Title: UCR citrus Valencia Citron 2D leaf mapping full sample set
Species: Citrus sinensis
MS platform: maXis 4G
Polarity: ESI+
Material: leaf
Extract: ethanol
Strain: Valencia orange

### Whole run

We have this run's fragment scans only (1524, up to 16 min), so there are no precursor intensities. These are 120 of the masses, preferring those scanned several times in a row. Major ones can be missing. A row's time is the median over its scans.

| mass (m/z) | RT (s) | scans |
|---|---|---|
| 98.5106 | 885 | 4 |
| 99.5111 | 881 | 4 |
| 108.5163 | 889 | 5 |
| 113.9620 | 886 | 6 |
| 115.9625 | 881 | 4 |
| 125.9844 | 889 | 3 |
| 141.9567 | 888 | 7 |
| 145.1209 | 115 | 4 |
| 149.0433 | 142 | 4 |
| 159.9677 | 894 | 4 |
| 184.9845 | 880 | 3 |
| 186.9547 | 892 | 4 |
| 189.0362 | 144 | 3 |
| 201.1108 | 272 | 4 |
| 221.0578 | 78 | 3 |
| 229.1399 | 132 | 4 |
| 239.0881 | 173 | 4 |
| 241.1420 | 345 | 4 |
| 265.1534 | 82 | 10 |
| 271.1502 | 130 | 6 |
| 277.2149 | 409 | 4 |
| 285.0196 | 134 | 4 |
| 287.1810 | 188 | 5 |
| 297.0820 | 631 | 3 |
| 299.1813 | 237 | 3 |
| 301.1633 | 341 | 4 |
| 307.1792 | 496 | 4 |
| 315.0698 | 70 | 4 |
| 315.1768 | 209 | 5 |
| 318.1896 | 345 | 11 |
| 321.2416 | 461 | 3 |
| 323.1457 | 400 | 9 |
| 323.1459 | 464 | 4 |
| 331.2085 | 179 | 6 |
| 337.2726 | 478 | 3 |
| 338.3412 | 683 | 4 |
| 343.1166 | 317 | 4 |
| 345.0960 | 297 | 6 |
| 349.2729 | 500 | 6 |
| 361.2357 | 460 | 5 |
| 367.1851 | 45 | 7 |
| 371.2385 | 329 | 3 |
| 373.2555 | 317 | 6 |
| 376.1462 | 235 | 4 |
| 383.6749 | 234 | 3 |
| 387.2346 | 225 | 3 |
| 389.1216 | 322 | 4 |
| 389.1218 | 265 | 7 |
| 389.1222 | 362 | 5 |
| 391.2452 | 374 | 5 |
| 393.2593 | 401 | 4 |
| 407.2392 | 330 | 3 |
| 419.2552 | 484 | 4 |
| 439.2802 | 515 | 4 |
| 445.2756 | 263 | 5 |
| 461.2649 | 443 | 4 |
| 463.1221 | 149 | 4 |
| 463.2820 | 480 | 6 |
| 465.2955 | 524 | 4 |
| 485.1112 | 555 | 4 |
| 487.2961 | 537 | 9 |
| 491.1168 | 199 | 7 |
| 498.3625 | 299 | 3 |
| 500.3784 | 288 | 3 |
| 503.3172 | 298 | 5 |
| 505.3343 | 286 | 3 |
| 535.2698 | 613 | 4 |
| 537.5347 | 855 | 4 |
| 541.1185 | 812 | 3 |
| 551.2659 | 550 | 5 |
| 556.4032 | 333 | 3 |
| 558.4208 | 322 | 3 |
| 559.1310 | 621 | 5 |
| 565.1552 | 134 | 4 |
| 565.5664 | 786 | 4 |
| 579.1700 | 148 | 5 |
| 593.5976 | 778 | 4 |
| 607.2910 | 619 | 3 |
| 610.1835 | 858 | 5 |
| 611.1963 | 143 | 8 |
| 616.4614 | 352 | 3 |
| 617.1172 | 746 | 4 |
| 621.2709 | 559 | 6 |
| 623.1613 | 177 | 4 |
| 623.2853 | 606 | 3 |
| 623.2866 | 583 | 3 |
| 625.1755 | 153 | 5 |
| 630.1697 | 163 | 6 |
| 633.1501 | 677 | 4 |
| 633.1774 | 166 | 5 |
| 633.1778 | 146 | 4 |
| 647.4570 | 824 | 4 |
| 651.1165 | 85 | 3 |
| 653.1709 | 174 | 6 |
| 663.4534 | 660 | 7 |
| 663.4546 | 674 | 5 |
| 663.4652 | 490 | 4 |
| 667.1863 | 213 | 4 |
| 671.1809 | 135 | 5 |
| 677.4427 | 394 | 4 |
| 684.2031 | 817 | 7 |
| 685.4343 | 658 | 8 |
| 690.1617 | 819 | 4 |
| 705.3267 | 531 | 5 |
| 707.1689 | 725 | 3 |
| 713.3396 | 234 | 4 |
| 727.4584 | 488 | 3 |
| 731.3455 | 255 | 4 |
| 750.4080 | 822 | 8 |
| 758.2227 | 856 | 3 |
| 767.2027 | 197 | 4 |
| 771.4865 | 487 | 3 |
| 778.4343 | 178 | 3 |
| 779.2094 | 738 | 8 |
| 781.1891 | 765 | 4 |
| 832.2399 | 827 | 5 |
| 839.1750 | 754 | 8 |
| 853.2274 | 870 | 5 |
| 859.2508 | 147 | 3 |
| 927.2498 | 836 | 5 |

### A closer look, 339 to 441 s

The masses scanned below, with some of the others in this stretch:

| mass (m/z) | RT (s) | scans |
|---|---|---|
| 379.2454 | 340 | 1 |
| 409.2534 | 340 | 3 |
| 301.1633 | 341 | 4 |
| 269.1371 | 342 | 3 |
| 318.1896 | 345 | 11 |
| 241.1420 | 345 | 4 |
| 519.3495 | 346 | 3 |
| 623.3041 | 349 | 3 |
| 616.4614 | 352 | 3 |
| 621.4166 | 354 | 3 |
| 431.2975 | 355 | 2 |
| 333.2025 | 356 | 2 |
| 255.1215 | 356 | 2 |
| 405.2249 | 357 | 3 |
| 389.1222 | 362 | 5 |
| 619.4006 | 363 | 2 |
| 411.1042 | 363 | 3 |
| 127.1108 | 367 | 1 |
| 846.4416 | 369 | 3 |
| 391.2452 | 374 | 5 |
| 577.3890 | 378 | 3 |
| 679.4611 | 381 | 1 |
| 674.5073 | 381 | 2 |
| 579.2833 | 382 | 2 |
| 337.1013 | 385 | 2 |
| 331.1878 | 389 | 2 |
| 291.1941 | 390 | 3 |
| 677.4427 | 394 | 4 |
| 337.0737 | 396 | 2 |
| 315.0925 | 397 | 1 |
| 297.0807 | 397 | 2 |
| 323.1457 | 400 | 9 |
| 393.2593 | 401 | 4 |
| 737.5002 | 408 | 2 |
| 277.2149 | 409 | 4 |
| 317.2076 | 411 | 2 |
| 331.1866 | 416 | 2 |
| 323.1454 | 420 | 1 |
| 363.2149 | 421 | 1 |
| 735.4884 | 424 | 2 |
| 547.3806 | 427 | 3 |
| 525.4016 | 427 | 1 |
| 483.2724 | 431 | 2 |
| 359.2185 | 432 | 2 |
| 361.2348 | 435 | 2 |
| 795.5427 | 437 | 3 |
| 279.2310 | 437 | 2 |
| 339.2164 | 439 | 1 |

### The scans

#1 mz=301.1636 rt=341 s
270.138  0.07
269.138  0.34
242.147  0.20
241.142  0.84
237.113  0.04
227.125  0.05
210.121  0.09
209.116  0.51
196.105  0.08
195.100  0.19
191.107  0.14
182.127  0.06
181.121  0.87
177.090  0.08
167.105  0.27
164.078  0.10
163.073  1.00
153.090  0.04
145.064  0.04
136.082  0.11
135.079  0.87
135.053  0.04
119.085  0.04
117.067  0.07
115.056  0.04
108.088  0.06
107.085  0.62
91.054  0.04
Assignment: Ion C15H25O6+, likely [M+H]+ of C15H24O6; structure open.
Peak assignments: 269.138 C14H21O5+ (CH4O lost) | 241.142 C13H21O4+ (C2H4O2 lost) | 237.113 C13H17O4+ | 209.116 C12H17O3+ (C3H8O3 lost) | 195.100 C11H15O3+ (C4H10O3 lost) | 191.107 C12H15O2+ | 181.121 C11H17O2+ (C4H8O4 lost) | 167.105 C10H15O2+ (C5H10O4 lost) | 145.064 C10H9O+ | 135.079 C9H11O+ (C6H14O5 lost) | 107.085 C8H11+ (C7H14O6 lost)

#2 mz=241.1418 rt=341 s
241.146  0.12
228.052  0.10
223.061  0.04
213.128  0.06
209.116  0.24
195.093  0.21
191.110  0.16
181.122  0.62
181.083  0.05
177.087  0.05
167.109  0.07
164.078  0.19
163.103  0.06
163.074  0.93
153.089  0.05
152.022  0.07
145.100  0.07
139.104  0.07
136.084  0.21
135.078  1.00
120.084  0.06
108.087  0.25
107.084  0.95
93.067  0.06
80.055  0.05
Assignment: Best ion formula, uncertain: C13H21O4+. A better scan would help confirm this.
Peak assignments: 209.116 C12H17O3+ (CH4O lost) | 181.122 C11H17O2+ (C2H4O2 lost) | 163.074 C10H11O2+ | 145.100 C11H13+ | 107.084 C8H11+ (C5H10O4 lost)

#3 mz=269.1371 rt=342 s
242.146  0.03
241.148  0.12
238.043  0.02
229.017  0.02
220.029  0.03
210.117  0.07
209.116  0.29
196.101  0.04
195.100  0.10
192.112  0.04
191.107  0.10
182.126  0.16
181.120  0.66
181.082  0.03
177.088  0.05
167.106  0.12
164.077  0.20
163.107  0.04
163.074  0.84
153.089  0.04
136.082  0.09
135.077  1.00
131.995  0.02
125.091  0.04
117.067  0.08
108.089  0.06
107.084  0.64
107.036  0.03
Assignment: Ion formula C14H21O5+; adduct and structure open. A better scan would help confirm this. Much of the strong signal is not assigned to this ion.

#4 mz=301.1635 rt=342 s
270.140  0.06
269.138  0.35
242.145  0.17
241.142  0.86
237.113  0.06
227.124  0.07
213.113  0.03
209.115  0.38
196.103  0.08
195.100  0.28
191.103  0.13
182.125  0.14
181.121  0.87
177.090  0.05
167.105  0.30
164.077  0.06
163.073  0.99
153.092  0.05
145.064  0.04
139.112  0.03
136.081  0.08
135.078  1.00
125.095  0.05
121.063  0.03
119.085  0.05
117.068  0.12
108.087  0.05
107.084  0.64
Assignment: Ion C15H25O6+, likely [M+H]+ of C15H24O6; structure open. A better scan would help confirm this.
Peak assignments: 269.138 C14H21O5+ (CH4O lost) | 241.142 C13H21O4+ (C2H4O2 lost) | 237.113 C13H17O4+ | 209.115 C12H17O3+ (C3H8O3 lost) | 195.100 C11H15O3+ (C4H10O3 lost) | 181.121 C11H17O2+ (C4H8O4 lost) | 167.105 C10H15O2+ (C5H10O4 lost) | 125.095 C8H13O+ (C7H12O5 lost) | 119.085 C9H11+ (C6H14O6 lost) | 117.068 C9H9+

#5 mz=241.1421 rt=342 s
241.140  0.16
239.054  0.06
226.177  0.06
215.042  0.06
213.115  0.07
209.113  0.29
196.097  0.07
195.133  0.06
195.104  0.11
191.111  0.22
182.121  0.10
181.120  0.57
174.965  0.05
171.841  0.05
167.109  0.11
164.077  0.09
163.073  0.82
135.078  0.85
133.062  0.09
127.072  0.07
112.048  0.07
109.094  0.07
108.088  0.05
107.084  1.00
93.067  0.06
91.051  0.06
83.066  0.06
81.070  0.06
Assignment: Best ion formula, uncertain: C13H21O4+. A better scan would help confirm this. Much of the strong signal is not assigned to this ion.

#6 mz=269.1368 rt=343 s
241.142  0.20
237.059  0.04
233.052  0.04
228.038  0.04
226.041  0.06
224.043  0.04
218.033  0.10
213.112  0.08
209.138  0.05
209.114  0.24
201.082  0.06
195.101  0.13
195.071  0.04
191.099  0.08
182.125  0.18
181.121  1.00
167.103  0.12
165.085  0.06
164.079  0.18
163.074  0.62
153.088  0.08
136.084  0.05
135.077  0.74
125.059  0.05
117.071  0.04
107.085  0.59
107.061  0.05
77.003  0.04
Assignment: Ion C14H21O5+, likely [M+H]+ of C14H20O5; structure open. A better scan would help confirm this.
Peak assignments: 241.142 C13H21O4+ (CO lost) | 213.112 C11H17O4+ (C3H4O lost) | 195.101 C11H15O3+ (C3H6O2 lost) | 181.121 C11H17O2+ (C3H4O3 lost) | 163.074 C10H11O2+ (C4H10O3 lost) | 125.059 C7H9O2+ (C7H12O3 lost) | 107.085 C8H11+ (C6H10O5 lost)

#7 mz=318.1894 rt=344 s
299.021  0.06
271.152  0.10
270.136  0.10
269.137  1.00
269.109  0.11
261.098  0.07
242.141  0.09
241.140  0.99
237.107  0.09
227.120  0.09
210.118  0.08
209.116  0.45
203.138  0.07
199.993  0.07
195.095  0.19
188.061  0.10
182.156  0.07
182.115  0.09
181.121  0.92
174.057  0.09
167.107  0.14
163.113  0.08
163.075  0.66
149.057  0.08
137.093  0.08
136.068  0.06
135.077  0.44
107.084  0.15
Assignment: Elutes with scan 1, and together they fit one molecule, C15H24O6, as [M+H]+ there and [M+NH4]+ here. So this ion is probably C15H28NO6+.
Peak assignments: 271.152 C14H23O5+ (CH5NO lost) | 269.137 C14H21O5+ | 209.116 C12H17O3+ | 181.121 C11H17O2+ (C4H11NO4 lost) | 167.107 C10H15O2+ (C5H13NO4 lost) | 163.075 C10H11O2+ | 107.084 C8H11+

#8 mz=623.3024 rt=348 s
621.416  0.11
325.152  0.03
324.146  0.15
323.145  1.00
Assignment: Best ion formula, uncertain: C30H48NaO12+.

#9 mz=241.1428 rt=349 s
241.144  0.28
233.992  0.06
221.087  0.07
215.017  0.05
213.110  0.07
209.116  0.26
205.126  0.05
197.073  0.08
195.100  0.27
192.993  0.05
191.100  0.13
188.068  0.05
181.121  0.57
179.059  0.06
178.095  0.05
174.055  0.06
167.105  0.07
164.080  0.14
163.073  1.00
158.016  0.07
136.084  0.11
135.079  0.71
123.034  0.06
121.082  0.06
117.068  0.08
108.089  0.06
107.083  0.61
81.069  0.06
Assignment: Best ion formula, uncertain: C13H21O4+. A better scan would help confirm this.

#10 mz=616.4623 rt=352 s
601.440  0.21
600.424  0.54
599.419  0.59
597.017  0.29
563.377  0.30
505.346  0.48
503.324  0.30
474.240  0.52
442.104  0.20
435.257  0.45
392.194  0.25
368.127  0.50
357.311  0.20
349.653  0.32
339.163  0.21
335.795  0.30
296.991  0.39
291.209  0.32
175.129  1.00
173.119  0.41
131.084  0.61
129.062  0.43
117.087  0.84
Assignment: Best ion formula, uncertain: C30H66NO11+. A better scan would help confirm this. Much of the strong signal is not assigned to this ion.

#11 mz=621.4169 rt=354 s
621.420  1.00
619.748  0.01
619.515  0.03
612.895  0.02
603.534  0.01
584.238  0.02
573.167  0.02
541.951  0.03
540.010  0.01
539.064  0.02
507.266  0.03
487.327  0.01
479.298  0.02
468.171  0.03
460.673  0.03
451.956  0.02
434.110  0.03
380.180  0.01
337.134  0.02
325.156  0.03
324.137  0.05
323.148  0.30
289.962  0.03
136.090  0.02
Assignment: Best ion formula, uncertain: C30H62NaO11+. This ion alone may not settle the call.

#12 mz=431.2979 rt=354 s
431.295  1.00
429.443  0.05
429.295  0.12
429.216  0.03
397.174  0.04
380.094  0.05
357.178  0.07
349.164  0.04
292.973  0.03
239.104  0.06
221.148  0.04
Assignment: Best ion formula, uncertain: C21H44NaO7+. This ion alone may not settle the call.

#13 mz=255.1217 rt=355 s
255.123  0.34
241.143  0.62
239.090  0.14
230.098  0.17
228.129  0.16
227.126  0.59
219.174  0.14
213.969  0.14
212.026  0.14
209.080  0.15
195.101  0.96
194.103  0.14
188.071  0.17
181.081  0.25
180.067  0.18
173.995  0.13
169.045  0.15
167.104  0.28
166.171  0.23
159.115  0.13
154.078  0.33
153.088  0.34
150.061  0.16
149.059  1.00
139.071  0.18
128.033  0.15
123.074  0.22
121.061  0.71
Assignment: Best ion formula, uncertain: C13H19O5+. Much of the strong signal is not assigned to this ion.

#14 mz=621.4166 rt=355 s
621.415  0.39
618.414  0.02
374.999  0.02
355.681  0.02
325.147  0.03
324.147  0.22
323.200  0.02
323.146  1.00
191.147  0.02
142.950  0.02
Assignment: [M+Na]+ of C30H62O11; best candidate, uncertain: PPG (10), CC(O)COC(C)COC(C)COC(C)COC(C)COC(C)COC(C)COC(C)COC(C)COC(C)CO. This ion alone may not settle the call.

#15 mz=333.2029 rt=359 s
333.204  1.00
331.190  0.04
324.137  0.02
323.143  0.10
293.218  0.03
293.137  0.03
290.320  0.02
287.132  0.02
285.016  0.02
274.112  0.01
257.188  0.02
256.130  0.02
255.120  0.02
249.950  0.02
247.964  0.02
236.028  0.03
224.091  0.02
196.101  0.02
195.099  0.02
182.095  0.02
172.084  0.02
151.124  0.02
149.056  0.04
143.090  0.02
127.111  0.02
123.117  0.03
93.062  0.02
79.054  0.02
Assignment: Low-mass fragments fit 123.117 C9H15+, 79.054 C6H7+.

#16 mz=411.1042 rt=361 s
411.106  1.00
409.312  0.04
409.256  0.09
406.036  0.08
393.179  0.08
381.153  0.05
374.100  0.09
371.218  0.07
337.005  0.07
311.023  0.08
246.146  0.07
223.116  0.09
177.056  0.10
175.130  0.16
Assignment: Best ion formula, uncertain: C20H20NaO8+. A better scan would help confirm this.

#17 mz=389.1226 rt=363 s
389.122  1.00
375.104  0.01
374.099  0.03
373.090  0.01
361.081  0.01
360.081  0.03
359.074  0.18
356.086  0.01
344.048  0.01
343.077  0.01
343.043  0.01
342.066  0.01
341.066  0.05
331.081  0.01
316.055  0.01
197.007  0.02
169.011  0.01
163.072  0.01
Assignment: Putatively 5-Demethylnobiletin (C20H20O8, [M+H]+): COc1ccc(-c2cc(=O)c3c(O)c(OC)c(OC)c(OC)c3o2)cc1OC A positional isomer or stereoisomer could give the same spectrum. Compound class: Phenylpropanoids and polyketides > Flavonoids.
Peak assignments: 389.122 C20H21O8+ precursor | 373.090 C19H17O8+ (CH4 lost) | 359.074 C18H15O8+ (C2H6 lost) | 341.066 C18H13O7+ | 331.081 C17H15O7+ (C3H6O lost) | 197.007 C8H5O6+ (C12H16O2 lost)

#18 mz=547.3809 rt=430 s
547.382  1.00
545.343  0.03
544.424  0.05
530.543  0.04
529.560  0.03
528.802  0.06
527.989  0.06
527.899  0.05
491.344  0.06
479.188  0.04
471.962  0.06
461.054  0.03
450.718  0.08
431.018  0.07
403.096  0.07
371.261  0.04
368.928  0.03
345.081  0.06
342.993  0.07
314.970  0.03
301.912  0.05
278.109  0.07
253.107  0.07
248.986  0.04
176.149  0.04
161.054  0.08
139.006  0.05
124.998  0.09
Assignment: Best ion formula, uncertain: C27H56NaO9+. This ion alone may not settle the call.

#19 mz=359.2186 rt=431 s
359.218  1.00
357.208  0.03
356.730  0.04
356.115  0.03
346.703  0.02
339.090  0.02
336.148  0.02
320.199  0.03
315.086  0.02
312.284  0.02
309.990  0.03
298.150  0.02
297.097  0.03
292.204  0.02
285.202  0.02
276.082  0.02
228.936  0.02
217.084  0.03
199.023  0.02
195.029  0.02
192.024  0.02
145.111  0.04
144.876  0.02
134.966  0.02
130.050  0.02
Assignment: Best ion formula, uncertain: C20H32NaO4+. A better scan would help confirm this.

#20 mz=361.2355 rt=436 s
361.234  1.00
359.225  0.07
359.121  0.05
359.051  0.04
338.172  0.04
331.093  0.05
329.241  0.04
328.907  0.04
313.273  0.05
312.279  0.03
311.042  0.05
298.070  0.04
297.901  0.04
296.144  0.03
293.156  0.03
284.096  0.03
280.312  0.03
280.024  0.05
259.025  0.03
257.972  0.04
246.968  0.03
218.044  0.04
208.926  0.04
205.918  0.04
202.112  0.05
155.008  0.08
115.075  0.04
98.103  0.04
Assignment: Best ion formula, uncertain: C20H34NaO4+. A better scan would help confirm this.

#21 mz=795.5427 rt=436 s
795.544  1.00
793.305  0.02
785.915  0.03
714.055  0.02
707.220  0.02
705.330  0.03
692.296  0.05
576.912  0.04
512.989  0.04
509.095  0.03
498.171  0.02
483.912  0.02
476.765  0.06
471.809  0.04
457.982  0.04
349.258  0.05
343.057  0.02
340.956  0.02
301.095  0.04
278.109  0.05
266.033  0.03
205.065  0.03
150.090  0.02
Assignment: Best ion formula, uncertain: C39H80NaO14+. This ion alone may not settle the call.

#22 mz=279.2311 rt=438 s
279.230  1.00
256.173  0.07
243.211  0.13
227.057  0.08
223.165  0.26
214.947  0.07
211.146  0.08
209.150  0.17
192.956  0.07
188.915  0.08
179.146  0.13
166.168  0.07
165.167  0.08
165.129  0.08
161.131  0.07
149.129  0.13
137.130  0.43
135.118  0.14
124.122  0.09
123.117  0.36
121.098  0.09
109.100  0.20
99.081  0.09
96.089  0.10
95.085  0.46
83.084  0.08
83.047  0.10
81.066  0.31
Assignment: Ion formula C18H31O2+; adduct and structure open.

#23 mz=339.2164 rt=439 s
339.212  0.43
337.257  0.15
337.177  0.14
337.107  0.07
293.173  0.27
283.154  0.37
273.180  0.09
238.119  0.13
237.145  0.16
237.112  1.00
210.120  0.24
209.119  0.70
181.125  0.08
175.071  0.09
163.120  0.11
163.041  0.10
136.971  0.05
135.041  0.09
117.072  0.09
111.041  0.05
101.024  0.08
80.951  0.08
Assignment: Precursor loses C2H6O to 293.173, C4H8 to 283.154.

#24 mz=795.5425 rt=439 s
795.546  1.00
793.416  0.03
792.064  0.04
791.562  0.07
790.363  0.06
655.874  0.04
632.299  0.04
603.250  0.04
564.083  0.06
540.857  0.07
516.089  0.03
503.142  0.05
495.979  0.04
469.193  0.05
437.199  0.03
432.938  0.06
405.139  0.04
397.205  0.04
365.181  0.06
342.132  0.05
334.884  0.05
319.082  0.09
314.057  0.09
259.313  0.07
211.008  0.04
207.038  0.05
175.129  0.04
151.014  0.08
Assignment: Best ion formula, uncertain: C39H80NaO14+. This ion alone may not settle the call.

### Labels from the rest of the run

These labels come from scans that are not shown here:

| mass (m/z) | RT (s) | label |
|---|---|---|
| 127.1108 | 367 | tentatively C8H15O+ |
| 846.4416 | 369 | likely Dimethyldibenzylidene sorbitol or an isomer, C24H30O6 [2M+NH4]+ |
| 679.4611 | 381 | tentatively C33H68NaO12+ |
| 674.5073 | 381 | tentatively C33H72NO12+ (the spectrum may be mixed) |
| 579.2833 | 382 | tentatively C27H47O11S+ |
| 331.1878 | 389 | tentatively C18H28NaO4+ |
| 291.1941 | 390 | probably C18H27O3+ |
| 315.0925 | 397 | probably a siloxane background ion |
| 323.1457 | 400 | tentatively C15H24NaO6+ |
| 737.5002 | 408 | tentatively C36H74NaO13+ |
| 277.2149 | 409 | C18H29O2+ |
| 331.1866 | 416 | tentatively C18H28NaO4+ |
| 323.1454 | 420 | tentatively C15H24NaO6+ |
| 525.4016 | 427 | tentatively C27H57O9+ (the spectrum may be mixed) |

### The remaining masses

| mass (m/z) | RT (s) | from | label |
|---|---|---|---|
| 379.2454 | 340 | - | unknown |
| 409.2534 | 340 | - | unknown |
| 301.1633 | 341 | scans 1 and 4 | probably C15H24O6 [M+H]+ |
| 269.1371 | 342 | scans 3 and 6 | probably C14H20O5 [M+H]+ |
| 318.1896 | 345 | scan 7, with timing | probably [M+NH4]+ of the molecule that gives 301.1633 (C15H24O6) |
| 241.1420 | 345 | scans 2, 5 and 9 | tentatively C13H21O4+ |
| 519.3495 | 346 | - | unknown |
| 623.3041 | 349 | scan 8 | tentatively C30H48NaO12+ |
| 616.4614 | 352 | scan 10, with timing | probably [M+NH4]+ of the molecule that gives 621.4166 (tentatively PPG (10)), usually a lab contaminant |
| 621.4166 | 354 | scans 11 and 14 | tentatively PPG (10), C30H62O11 [M+Na]+, usually a lab contaminant |
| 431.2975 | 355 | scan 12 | tentatively C21H44NaO7+ |
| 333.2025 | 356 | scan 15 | unknown |
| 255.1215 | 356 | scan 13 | tentatively C13H19O5+ (the spectrum may be mixed) |
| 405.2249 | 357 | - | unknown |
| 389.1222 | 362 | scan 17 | putatively 5-Demethylnobiletin, C20H20O8 [M+H]+ |
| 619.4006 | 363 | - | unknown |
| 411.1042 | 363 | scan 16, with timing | probably [M+Na]+ of the molecule that gives 389.1222 (putatively 5-Demethylnobiletin) |
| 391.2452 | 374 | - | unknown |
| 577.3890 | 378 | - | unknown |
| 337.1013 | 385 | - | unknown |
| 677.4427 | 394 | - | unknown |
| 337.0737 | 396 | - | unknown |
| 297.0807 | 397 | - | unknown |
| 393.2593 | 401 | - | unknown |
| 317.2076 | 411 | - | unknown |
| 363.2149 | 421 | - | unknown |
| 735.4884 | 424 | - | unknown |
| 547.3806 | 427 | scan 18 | tentatively C27H56NaO9+ |
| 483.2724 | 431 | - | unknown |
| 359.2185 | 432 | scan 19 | tentatively C20H32NaO4+ |
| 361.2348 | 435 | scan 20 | tentatively C20H34NaO4+ |
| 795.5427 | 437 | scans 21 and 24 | tentatively C39H80NaO14+ |
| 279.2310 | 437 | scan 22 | probably C18H31O2+ |
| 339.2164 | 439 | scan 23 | unknown |

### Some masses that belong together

- At 341 s, 2 masses probably come from one molecule, C15H24O6: 301.1633 [M+H]+ and 318.1896 [M+NH4]+.
- At 354 s, 2 masses probably come from one molecule, tentatively PPG (10) (C30H62O11), usually a lab contaminant: 621.4166 [M+Na]+ and 616.4614 [M+NH4]+.
- At 362 s, 2 masses probably come from one molecule, putatively 5-Demethylnobiletin (C20H20O8): 389.1222 [M+H]+ and 411.1042 [M+Na]+.